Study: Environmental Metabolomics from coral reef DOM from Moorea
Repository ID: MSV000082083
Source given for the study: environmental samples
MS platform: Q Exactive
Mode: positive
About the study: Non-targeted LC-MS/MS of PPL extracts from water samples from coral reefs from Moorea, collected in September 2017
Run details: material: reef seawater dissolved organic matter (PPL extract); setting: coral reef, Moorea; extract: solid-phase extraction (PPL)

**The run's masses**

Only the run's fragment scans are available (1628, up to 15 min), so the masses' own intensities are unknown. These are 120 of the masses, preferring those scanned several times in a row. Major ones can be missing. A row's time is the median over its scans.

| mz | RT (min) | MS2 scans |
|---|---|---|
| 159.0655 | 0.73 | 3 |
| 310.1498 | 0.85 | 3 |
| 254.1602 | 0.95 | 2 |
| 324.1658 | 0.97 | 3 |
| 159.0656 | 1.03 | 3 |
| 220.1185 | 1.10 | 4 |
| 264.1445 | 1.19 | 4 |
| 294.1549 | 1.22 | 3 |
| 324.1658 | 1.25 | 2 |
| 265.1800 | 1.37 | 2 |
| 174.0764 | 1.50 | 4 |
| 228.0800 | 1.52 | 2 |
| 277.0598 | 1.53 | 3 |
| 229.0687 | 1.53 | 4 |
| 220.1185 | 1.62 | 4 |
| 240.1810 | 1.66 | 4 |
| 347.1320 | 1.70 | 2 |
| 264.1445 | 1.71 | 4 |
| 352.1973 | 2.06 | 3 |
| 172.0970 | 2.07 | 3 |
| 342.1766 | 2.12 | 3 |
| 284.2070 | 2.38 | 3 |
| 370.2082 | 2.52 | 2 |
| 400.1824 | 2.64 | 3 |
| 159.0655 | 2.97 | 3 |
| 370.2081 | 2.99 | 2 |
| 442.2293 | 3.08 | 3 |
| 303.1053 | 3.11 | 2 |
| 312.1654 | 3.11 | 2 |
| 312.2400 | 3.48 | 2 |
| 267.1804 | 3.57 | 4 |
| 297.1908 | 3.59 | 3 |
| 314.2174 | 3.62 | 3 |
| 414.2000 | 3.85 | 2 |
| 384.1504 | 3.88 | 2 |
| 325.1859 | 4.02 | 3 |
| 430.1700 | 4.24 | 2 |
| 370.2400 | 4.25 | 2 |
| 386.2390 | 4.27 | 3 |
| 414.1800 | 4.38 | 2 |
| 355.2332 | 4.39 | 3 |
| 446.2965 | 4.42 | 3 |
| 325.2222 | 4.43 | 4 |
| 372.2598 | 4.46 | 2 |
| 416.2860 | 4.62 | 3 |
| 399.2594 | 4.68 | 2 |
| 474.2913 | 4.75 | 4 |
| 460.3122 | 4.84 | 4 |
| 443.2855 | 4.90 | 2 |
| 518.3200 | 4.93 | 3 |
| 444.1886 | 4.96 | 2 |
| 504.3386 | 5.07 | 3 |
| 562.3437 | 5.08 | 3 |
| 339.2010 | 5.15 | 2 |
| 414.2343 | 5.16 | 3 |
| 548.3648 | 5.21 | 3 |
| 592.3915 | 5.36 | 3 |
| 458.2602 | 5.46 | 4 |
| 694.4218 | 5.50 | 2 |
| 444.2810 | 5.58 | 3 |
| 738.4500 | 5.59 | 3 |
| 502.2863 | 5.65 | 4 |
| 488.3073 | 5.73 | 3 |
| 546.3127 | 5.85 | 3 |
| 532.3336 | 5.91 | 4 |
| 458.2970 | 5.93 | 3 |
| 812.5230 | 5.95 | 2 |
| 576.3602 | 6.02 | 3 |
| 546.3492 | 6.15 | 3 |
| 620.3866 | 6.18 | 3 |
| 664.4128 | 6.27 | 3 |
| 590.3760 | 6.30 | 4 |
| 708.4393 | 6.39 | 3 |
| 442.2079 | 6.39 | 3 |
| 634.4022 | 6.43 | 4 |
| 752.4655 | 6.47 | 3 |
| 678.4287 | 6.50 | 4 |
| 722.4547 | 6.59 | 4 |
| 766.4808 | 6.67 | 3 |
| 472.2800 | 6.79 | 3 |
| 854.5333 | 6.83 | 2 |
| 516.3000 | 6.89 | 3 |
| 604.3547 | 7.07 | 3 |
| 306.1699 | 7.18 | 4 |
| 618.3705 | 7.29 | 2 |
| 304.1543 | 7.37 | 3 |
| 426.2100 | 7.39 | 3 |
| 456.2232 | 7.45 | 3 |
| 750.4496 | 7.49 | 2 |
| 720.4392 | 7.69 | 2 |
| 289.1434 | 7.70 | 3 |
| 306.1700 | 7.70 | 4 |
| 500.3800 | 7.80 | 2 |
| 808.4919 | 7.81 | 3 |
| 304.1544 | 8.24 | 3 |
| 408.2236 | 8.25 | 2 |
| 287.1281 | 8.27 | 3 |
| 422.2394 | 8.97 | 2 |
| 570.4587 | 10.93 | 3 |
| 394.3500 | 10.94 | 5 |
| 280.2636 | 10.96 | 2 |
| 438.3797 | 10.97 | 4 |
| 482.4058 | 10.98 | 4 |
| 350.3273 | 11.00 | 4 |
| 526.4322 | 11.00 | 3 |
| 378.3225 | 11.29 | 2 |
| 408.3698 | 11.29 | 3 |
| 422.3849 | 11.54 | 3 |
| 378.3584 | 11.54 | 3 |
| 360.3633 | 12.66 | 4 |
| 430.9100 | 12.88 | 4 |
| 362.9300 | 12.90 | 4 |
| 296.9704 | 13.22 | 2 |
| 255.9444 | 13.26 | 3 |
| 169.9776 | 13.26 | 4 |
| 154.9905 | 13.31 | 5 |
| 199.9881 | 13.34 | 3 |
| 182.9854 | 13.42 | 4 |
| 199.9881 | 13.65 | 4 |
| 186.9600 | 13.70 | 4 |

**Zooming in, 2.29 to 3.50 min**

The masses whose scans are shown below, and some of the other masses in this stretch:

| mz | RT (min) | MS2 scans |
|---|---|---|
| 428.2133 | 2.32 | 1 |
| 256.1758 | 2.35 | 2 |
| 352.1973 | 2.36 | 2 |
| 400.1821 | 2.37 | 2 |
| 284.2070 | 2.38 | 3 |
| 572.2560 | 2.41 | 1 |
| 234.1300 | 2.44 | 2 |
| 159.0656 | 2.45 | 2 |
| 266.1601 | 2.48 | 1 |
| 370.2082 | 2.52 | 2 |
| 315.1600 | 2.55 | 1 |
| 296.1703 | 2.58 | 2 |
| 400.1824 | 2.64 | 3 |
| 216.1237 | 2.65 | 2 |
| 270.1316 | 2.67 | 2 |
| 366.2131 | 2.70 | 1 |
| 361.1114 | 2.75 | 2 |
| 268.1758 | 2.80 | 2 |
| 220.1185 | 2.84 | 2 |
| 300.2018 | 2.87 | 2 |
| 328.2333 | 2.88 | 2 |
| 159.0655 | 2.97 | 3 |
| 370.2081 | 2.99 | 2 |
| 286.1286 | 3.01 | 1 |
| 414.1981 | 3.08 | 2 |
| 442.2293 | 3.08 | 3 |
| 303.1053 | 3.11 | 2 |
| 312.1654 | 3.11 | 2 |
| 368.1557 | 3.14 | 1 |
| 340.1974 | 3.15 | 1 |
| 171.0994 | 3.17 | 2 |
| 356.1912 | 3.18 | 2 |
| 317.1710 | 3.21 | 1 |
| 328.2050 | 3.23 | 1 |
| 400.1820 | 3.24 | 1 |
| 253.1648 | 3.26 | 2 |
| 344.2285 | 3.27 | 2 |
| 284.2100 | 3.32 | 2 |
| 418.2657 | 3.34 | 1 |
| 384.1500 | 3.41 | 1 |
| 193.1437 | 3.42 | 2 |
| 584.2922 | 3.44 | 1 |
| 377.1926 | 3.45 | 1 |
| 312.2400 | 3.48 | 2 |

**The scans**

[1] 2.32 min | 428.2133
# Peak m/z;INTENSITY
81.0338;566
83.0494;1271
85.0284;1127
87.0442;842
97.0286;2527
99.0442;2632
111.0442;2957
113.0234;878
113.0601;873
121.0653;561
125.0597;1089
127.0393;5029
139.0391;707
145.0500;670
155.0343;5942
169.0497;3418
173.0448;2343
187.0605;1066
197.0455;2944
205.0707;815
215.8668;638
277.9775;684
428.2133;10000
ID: C17H34NO11+; most likely C17H30O11 as [M+NH4]+. No structure assigned. Estimated probability 0.96. Likely class: Organooxygen compounds.
Annotated peaks:
  428.2133: C17H34NO11+ (precursor)
  205.0707: C8H13O6+
  197.0455: C9H9O5+
  187.0605: C8H11O5+
  173.0448: C7H9O5+
  169.0497: C8H9O4+
  155.0343: C7H7O4+
  145.0500: C6H9O4+
  139.0391: C7H7O3+
  127.0393: C6H7O3+
  125.0597: C7H9O2+
  121.0653: C8H9O+
  113.0601: C6H9O2+
  113.0234: C5H5O3+
  111.0442: C6H7O2+
  99.0442: C5H7O2+
  97.0286: C5H5O2+
  87.0442: C4H7O2+
  85.0284: C4H5O2+
  83.0494: C5H7O+
  81.0338: C5H5O+

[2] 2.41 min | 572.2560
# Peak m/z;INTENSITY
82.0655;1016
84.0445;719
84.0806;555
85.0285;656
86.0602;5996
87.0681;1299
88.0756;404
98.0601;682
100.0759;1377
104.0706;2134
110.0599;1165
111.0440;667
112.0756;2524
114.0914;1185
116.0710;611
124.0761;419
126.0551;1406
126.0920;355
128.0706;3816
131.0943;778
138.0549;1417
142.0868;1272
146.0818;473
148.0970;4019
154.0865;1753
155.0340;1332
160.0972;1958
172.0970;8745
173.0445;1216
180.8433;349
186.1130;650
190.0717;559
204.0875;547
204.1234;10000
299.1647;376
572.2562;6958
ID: Candidate ion formulas, none certain: C23H42NO15+ 0.82. If C23H42NO15+: fragment formulas: 204.1234 C9H18NO4+, 204.0875 C8H14NO5+, 190.0717 C7H12NO5+, 186.1130 C9H16NO3+, 173.0445 C7H9O5+, 172.0970 C8H14NO3+, 160.0972 C7H14NO3+, 155.0340 C7H7O4+, 154.0865 C8H12NO2+, 111.0440 C6H7O2+, 85.0285 C4H5O2+. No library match.

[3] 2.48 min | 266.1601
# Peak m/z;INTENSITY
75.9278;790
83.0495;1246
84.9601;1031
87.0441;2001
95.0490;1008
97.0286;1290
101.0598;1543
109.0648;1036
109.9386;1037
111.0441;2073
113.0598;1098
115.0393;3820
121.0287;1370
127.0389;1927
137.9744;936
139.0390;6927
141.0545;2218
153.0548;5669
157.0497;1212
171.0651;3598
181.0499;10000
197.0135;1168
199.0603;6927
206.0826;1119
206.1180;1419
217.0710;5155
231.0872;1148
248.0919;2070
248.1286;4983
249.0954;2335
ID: Ion formula probably C11H24NO6+. This ion alone may not settle the call.

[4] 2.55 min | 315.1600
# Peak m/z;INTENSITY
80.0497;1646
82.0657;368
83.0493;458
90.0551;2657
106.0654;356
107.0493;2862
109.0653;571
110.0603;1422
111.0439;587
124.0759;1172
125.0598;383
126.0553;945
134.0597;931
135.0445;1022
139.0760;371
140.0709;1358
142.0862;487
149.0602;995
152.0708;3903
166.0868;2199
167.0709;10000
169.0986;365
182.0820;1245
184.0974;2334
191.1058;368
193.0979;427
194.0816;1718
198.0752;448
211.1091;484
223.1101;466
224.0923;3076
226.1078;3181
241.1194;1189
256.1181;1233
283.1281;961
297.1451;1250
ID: By mass alone: 167.0709 C9H11O3+, 166.0868 C9H12NO2+, 152.0708 C8H10NO2+, 140.0709 C7H10NO2+, 126.0553 C6H8NO2+, 124.0759 C7H10NO+, 111.0439 C6H7O2+, 110.0603 C6H8NO+, 109.0653 C7H9O+, 107.0493 C7H7O+, 90.0551 C3H8NO2+, 80.0497 C5H6N+. Formula: undetermined. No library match.

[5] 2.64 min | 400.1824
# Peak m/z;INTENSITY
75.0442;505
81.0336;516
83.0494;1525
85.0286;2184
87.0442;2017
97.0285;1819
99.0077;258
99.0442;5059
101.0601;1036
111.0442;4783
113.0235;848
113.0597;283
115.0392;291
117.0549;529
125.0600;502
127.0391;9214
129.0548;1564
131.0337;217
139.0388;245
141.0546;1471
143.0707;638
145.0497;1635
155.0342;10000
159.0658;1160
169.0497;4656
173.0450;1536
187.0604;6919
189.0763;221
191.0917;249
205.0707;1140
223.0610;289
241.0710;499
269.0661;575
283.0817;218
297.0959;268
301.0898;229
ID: C15H30NO11+; most likely C15H26O11 as [M+NH4]+. No structure assigned. Estimated probability 0.95.
Annotated peaks:
  269.0661: C12H13O7+
  205.0707: C8H13O6+ (C7H17NO5 lost)
  187.0604: C8H11O5+
  173.0450: C7H9O5+
  169.0497: C8H9O4+
  159.0658: C7H11O4+
  155.0342: C7H7O4+
  145.0497: C6H9O4+
  143.0707: C7H11O3+
  141.0546: C7H9O3+
  129.0548: C6H9O3+
  127.0391: C6H7O3+
  125.0600: C7H9O2+
  117.0549: C5H9O3+
  113.0235: C5H5O3+
  111.0442: C6H7O2+
  101.0601: C5H9O2+
  99.0442: C5H7O2+
  97.0285: C5H5O2+
  87.0442: C4H7O2+
  85.0286: C4H5O2+
  83.0494: C5H7O+
  81.0336: C5H5O+
  75.0442: C3H7O2+

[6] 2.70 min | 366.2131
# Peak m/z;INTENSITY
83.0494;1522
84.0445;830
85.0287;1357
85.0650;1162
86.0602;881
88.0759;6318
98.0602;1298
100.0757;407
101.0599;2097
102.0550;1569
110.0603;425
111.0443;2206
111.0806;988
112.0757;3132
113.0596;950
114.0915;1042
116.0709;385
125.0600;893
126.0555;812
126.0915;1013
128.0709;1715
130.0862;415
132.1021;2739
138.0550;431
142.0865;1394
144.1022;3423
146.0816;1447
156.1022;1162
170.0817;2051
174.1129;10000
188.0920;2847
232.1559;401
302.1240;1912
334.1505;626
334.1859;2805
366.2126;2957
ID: [M+H]+ of C16H31NO8; a weak lead is COC1C(C)OC(OC2C(C)OC(O)C(O)C2N(C)C)C(OC)C1O or something close to it. Estimated probability 0.50.
Annotated peaks:
  366.2126: C16H32NO8+ (precursor)
  334.1859: C15H28NO7+ (CH4O lost)
  188.0920: C8H14NO4+ (C8H18O4 lost)
  174.1129: C8H16NO3+ (C8H16O5 lost)
  170.0817: C8H12NO3+
  156.1022: C8H14NO2+
  146.0816: C6H12NO3+
  144.1022: C7H14NO2+
  142.0865: C7H12NO2+
  138.0550: C7H8NO2+
  132.1021: C6H14NO2+
  130.0862: C6H12NO2+
  128.0709: C6H10NO2+
  126.0915: C7H12NO+
  126.0555: C6H8NO2+
  125.0600: C7H9O2+
  114.0915: C6H12NO+
  113.0596: C6H9O2+
  112.0757: C6H10NO+
  111.0806: C7H11O+
  111.0443: C6H7O2+
  110.0603: C6H8NO+
  102.0550: C4H8NO2+
  101.0599: C5H9O2+
  100.0757: C5H10NO+
  98.0602: C5H8NO+
  88.0759: C4H10NO+
  86.0602: C4H8NO+
  85.0650: C5H9O+
  85.0287: C4H5O2+
  84.0445: C4H6NO+
  83.0494: C5H7O+

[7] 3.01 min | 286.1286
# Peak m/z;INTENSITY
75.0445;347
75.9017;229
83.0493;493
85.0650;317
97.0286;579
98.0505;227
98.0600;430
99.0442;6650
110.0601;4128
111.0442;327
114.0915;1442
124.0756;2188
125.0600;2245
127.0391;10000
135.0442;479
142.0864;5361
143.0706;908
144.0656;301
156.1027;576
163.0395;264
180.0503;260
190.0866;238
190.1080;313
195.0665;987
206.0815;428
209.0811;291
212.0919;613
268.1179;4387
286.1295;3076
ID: Ion formula C13H20NO6+; adduct and structure open. Estimated probability 0.96.
Annotated peaks:
  286.1295: C13H20NO6+ (precursor)
  268.1179: C13H18NO5+ (H2O lost)
  212.0919: C10H14NO4+ (C3H6O2 lost)
  206.0815: C11H12NO3+
  156.1027: C8H14NO2+ (C5H6O4 lost)
  143.0706: C7H11O3+ (C6H9NO3 lost)
  142.0864: C7H12NO2+ (C6H8O4 lost)
  135.0442: C8H7O2+ (C5H13NO4 lost)
  127.0391: C6H7O3+ (C7H13NO3 lost)
  125.0600: C7H9O2+ (C6H11NO4 lost)
  124.0756: C7H10NO+ (C6H10O5 lost)
  114.0915: C6H12NO+ (C7H8O5 lost)
  110.0601: C6H8NO+ (C7H12O5 lost)
  99.0442: C5H7O2+ (C8H13NO4 lost)
  98.0600: C5H8NO+ (C8H12O5 lost)
  97.0286: C5H5O2+ (C8H15NO4 lost)
  83.0493: C5H7O+

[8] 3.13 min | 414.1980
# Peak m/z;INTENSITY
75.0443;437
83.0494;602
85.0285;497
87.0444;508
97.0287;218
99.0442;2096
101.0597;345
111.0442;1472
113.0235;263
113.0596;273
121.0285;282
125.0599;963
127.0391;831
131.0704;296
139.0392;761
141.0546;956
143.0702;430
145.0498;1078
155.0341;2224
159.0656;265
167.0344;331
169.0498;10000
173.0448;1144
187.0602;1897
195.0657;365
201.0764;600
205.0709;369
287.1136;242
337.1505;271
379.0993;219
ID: C16H32NO11+; most likely C16H28O11 as [M+NH4]+. No structure assigned. Estimated probability 0.93.
Annotated peaks:
  201.0764: C9H13O5+
  187.0602: C8H11O5+
  173.0448: C7H9O5+
  169.0498: C8H9O4+
  155.0341: C7H7O4+
  145.0498: C6H9O4+
  143.0702: C7H11O3+
  141.0546: C7H9O3+
  139.0392: C7H7O3+
  127.0391: C6H7O3+
  125.0599: C7H9O2+
  111.0442: C6H7O2+
  99.0442: C5H7O2+
  87.0444: C4H7O2+
  85.0285: C4H5O2+
  83.0494: C5H7O+
  75.0443: C3H7O2+

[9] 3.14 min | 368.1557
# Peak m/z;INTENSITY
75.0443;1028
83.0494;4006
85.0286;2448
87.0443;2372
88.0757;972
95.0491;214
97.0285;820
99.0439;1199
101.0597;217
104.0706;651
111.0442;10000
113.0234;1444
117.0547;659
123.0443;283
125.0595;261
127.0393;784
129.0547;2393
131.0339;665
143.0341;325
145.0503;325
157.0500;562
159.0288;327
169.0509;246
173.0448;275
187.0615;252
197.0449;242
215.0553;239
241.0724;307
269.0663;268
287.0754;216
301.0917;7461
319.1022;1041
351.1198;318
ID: C14H26NO10+; most likely C14H22O10 as [M+NH4]+. No structure assigned. Estimated probability 0.99.
Annotated peaks:
  319.1022: C13H19O9+
  301.0917: C13H17O8+
  157.0500: C7H9O4+
  131.0339: C5H7O4+
  129.0547: C6H9O3+
  127.0393: C6H7O3+
  117.0547: C5H9O3+
  113.0234: C5H5O3+
  111.0442: C6H7O2+
  99.0439: C5H7O2+
  97.0285: C5H5O2+
  87.0443: C4H7O2+
  85.0286: C4H5O2+
  83.0494: C5H7O+
  75.0443: C3H7O2+

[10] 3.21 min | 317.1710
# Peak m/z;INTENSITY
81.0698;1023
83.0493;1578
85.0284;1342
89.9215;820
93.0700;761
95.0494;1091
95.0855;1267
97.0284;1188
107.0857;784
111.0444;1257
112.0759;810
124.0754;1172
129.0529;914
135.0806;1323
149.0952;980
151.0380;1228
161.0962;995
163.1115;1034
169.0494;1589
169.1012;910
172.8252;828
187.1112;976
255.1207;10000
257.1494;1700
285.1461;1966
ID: Ion formula C14H25N2O6+; adduct and structure open. Estimated probability 0.91. Likely class: Carboxylic acids and derivatives. This scan alone may not settle the call.
Annotated peaks:
  257.1494: C12H21N2O4+ (C2H4O2 lost)
  187.1112: C13H15O+
  169.1012: C13H13+
  169.0494: C8H9O4+ (C6H16N2O2 lost)
  163.1115: C11H15O+ (C3H10N2O5 lost)
  161.0962: C11H13O+
  135.0806: C9H11O+ (C5H14N2O5 lost)
  124.0754: C7H10NO+ (C7H15NO5 lost)
  112.0759: C6H10NO+
  111.0444: C6H7O2+
  107.0857: C8H11+
  97.0284: C5H5O2+
  95.0855: C7H11+
  95.0494: C6H7O+
  93.0700: C7H9+
  85.0284: C4H5O2+
  83.0493: C5H7O+
  81.0698: C6H9+

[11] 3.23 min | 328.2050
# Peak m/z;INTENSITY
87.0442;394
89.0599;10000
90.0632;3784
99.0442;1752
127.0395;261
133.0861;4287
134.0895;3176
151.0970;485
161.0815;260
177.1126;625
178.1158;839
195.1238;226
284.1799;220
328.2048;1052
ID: [M+H]+ of C14H30O8: heptaethylene glycol, OCCOCCOCCOCCOCCOCCOCCO. What was isolated is the M+1 isotope of that ion. Estimated probability 0.92.

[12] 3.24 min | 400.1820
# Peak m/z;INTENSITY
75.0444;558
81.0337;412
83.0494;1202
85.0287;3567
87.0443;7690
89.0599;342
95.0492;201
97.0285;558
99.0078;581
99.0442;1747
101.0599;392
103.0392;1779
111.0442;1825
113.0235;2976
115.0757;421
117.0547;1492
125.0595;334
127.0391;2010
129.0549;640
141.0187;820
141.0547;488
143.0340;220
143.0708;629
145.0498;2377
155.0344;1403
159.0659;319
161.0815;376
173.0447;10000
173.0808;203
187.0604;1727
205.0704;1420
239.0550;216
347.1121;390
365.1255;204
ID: C15H30NO11+; most likely C15H26O11 as [M+NH4]+. No structure assigned. Estimated probability 1.00.
Annotated peaks:
  205.0704: C8H13O6+ (C7H17NO5 lost)
  187.0604: C8H11O5+
  173.0447: C7H9O5+
  155.0344: C7H7O4+
  145.0498: C6H9O4+
  143.0708: C7H11O3+
  141.0547: C7H9O3+
  141.0187: C6H5O4+
  129.0549: C6H9O3+
  127.0391: C6H7O3+
  117.0547: C5H9O3+
  115.0757: C6H11O2+
  113.0235: C5H5O3+
  111.0442: C6H7O2+
  103.0392: C4H7O3+
  99.0442: C5H7O2+
  99.0078: C4H3O3+
  97.0285: C5H5O2+
  87.0443: C4H7O2+
  85.0287: C4H5O2+
  83.0494: C5H7O+
  81.0337: C5H5O+
  75.0444: C3H7O2+

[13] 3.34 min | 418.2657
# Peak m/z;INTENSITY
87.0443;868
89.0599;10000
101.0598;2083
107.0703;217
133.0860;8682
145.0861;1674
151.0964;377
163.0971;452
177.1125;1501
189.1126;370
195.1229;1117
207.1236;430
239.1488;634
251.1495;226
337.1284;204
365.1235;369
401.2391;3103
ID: C17H40NO10+; most likely C17H36O10 as [M+NH4]+. No structure assigned. Estimated probability 1.00.
Annotated peaks:
  401.2391: C17H37O10+ (NH3 lost)
  239.1488: C10H23O6+ (C7H17NO4 lost)
  207.1236: C9H19O5+
  195.1229: C8H19O5+
  177.1125: C8H17O4+
  163.0971: C7H15O4+
  145.0861: C7H13O3+
  101.0598: C5H9O2+
  89.0599: C4H9O2+
  87.0443: C4H7O2+
Structure candidates for C17H36O10 [M+NH4]+, most likely first:
  OCCOCCOCCOCCOCCOCC(O)COCCOCCO (in silico) 0.08
  OCCOCCOCCOCCOCC(O)COCCOCCOCCO (in silico) 0.07
  none of these 0.85

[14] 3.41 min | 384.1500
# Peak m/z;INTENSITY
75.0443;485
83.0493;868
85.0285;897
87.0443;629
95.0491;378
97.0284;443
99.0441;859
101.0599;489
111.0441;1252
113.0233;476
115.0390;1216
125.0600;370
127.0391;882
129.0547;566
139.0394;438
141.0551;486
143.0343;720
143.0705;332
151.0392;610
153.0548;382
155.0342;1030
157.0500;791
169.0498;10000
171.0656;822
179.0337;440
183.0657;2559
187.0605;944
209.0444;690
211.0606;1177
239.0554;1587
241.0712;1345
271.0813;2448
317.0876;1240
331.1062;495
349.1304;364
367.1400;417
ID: C14H26NO11+; most likely C14H22O11 as [M+NH4]+. No structure assigned. Estimated probability 0.98.
Annotated peaks:
  317.0876: C13H17O9+
  271.0813: C12H15O7+
  241.0712: C11H13O6+
  239.0554: C11H11O6+
  211.0606: C10H11O5+
  209.0444: C10H9O5+
  187.0605: C8H11O5+ (C6H15NO6 lost)
  183.0657: C9H11O4+
  179.0337: C9H7O4+
  171.0656: C8H11O4+
  169.0498: C8H9O4+
  157.0500: C7H9O4+
  155.0342: C7H7O4+
  151.0392: C8H7O3+
  143.0343: C6H7O4+
  141.0551: C7H9O3+
  139.0394: C7H7O3+
  129.0547: C6H9O3+
  127.0391: C6H7O3+
  115.0390: C5H7O3+
  113.0233: C5H5O3+
  111.0441: C6H7O2+
  101.0599: C5H9O2+
  99.0441: C5H7O2+
  97.0284: C5H5O2+
  87.0443: C4H7O2+
  85.0285: C4H5O2+
  83.0493: C5H7O+
  75.0443: C3H7O2+

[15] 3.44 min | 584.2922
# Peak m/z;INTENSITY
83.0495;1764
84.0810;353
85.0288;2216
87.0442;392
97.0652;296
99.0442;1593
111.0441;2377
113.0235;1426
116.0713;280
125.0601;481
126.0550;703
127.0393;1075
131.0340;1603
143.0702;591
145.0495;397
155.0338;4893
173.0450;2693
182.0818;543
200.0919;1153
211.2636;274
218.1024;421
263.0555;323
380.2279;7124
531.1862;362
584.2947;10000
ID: Ion formula probably C25H46NO14+. Estimated probability 0.79.
Annotated peaks:
  584.2947: C25H46NO14+ (precursor)
  380.2279: C17H34NO8+
  263.0555: C13H11O6+
  218.1024: C9H16NO5+
  200.0919: C9H14NO4+
  182.0818: C9H12NO3+
  173.0450: C7H9O5+
  155.0338: C7H7O4+
  145.0495: C6H9O4+
  143.0702: C7H11O3+
  131.0340: C5H7O4+
  127.0393: C6H7O3+
  126.0550: C6H8NO2+
  125.0601: C7H9O2+
  113.0235: C5H5O3+
  111.0441: C6H7O2+
  99.0442: C5H7O2+
  97.0652: C6H9O+
  87.0442: C4H7O2+
  85.0288: C4H5O2+
  84.0810: C5H10N+
  83.0495: C5H7O+

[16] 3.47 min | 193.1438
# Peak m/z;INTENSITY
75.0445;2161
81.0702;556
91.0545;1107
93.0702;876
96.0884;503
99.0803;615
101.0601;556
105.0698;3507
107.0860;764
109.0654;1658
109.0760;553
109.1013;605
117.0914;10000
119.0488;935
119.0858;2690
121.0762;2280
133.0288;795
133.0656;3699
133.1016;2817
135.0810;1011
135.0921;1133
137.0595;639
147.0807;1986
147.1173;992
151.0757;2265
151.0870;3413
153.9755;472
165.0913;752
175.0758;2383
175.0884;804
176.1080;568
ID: C9H21O4+; most likely C9H20O4 as [M+H]+. No structure assigned.

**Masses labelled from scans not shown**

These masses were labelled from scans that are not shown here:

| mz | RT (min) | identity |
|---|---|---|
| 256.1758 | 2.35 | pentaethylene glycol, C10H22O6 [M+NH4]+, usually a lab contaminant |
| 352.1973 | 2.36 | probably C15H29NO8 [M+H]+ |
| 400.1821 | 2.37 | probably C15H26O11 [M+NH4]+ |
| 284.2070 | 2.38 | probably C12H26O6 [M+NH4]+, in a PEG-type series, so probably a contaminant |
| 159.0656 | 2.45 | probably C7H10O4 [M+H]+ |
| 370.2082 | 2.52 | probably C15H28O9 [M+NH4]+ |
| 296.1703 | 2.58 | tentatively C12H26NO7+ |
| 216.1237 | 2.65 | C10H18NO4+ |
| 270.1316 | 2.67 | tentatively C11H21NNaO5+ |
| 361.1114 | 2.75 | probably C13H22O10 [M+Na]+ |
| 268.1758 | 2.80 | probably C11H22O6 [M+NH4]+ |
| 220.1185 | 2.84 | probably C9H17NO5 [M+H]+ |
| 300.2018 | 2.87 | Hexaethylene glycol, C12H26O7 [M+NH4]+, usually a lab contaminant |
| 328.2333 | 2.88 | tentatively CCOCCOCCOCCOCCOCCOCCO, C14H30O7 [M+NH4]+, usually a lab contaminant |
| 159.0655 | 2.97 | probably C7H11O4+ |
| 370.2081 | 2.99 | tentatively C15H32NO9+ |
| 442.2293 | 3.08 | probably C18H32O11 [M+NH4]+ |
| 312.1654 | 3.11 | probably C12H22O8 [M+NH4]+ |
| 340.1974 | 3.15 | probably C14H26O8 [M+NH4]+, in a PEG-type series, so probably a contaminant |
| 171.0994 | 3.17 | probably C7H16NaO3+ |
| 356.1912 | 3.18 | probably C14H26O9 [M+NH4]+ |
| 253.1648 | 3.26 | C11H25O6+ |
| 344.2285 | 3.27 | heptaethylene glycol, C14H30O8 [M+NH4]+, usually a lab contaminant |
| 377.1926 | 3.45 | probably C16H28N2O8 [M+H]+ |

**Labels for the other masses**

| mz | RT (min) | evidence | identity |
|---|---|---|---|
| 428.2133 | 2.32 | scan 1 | probably C17H30O11 [M+NH4]+ |
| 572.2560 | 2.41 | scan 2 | unassigned |
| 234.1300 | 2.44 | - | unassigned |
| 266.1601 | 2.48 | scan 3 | tentatively C11H24NO6+ |
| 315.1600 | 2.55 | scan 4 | unassigned |
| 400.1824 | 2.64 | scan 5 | probably C15H26O11 [M+NH4]+ |
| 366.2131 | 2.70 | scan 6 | tentatively COC1C(C)OC(OC2C(C)OC(O)C(O)C2N(C)C)C(OC)C1O or an isomer, C16H31NO8 [M+H]+ |
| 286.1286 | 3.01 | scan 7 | C13H20NO6+ |
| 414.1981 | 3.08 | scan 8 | probably C16H28O11 [M+NH4]+ |
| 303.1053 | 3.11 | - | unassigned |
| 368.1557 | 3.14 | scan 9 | probably C14H22O10 [M+NH4]+ |
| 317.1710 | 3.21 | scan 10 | probably C14H25N2O6+ |
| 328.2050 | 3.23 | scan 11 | perhaps an isotope peak of C14H31O8+ |
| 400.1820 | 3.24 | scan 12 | probably C15H26O11 [M+NH4]+ |
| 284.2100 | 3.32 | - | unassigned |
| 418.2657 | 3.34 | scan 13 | probably C17H36O10 [M+NH4]+, in a PEG-type series, so probably a contaminant |
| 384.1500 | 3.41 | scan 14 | probably C14H22O11 [M+NH4]+ |
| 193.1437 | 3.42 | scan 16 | probably C9H20O4 [M+H]+ |
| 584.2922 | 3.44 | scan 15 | tentatively C25H46NO14+ |
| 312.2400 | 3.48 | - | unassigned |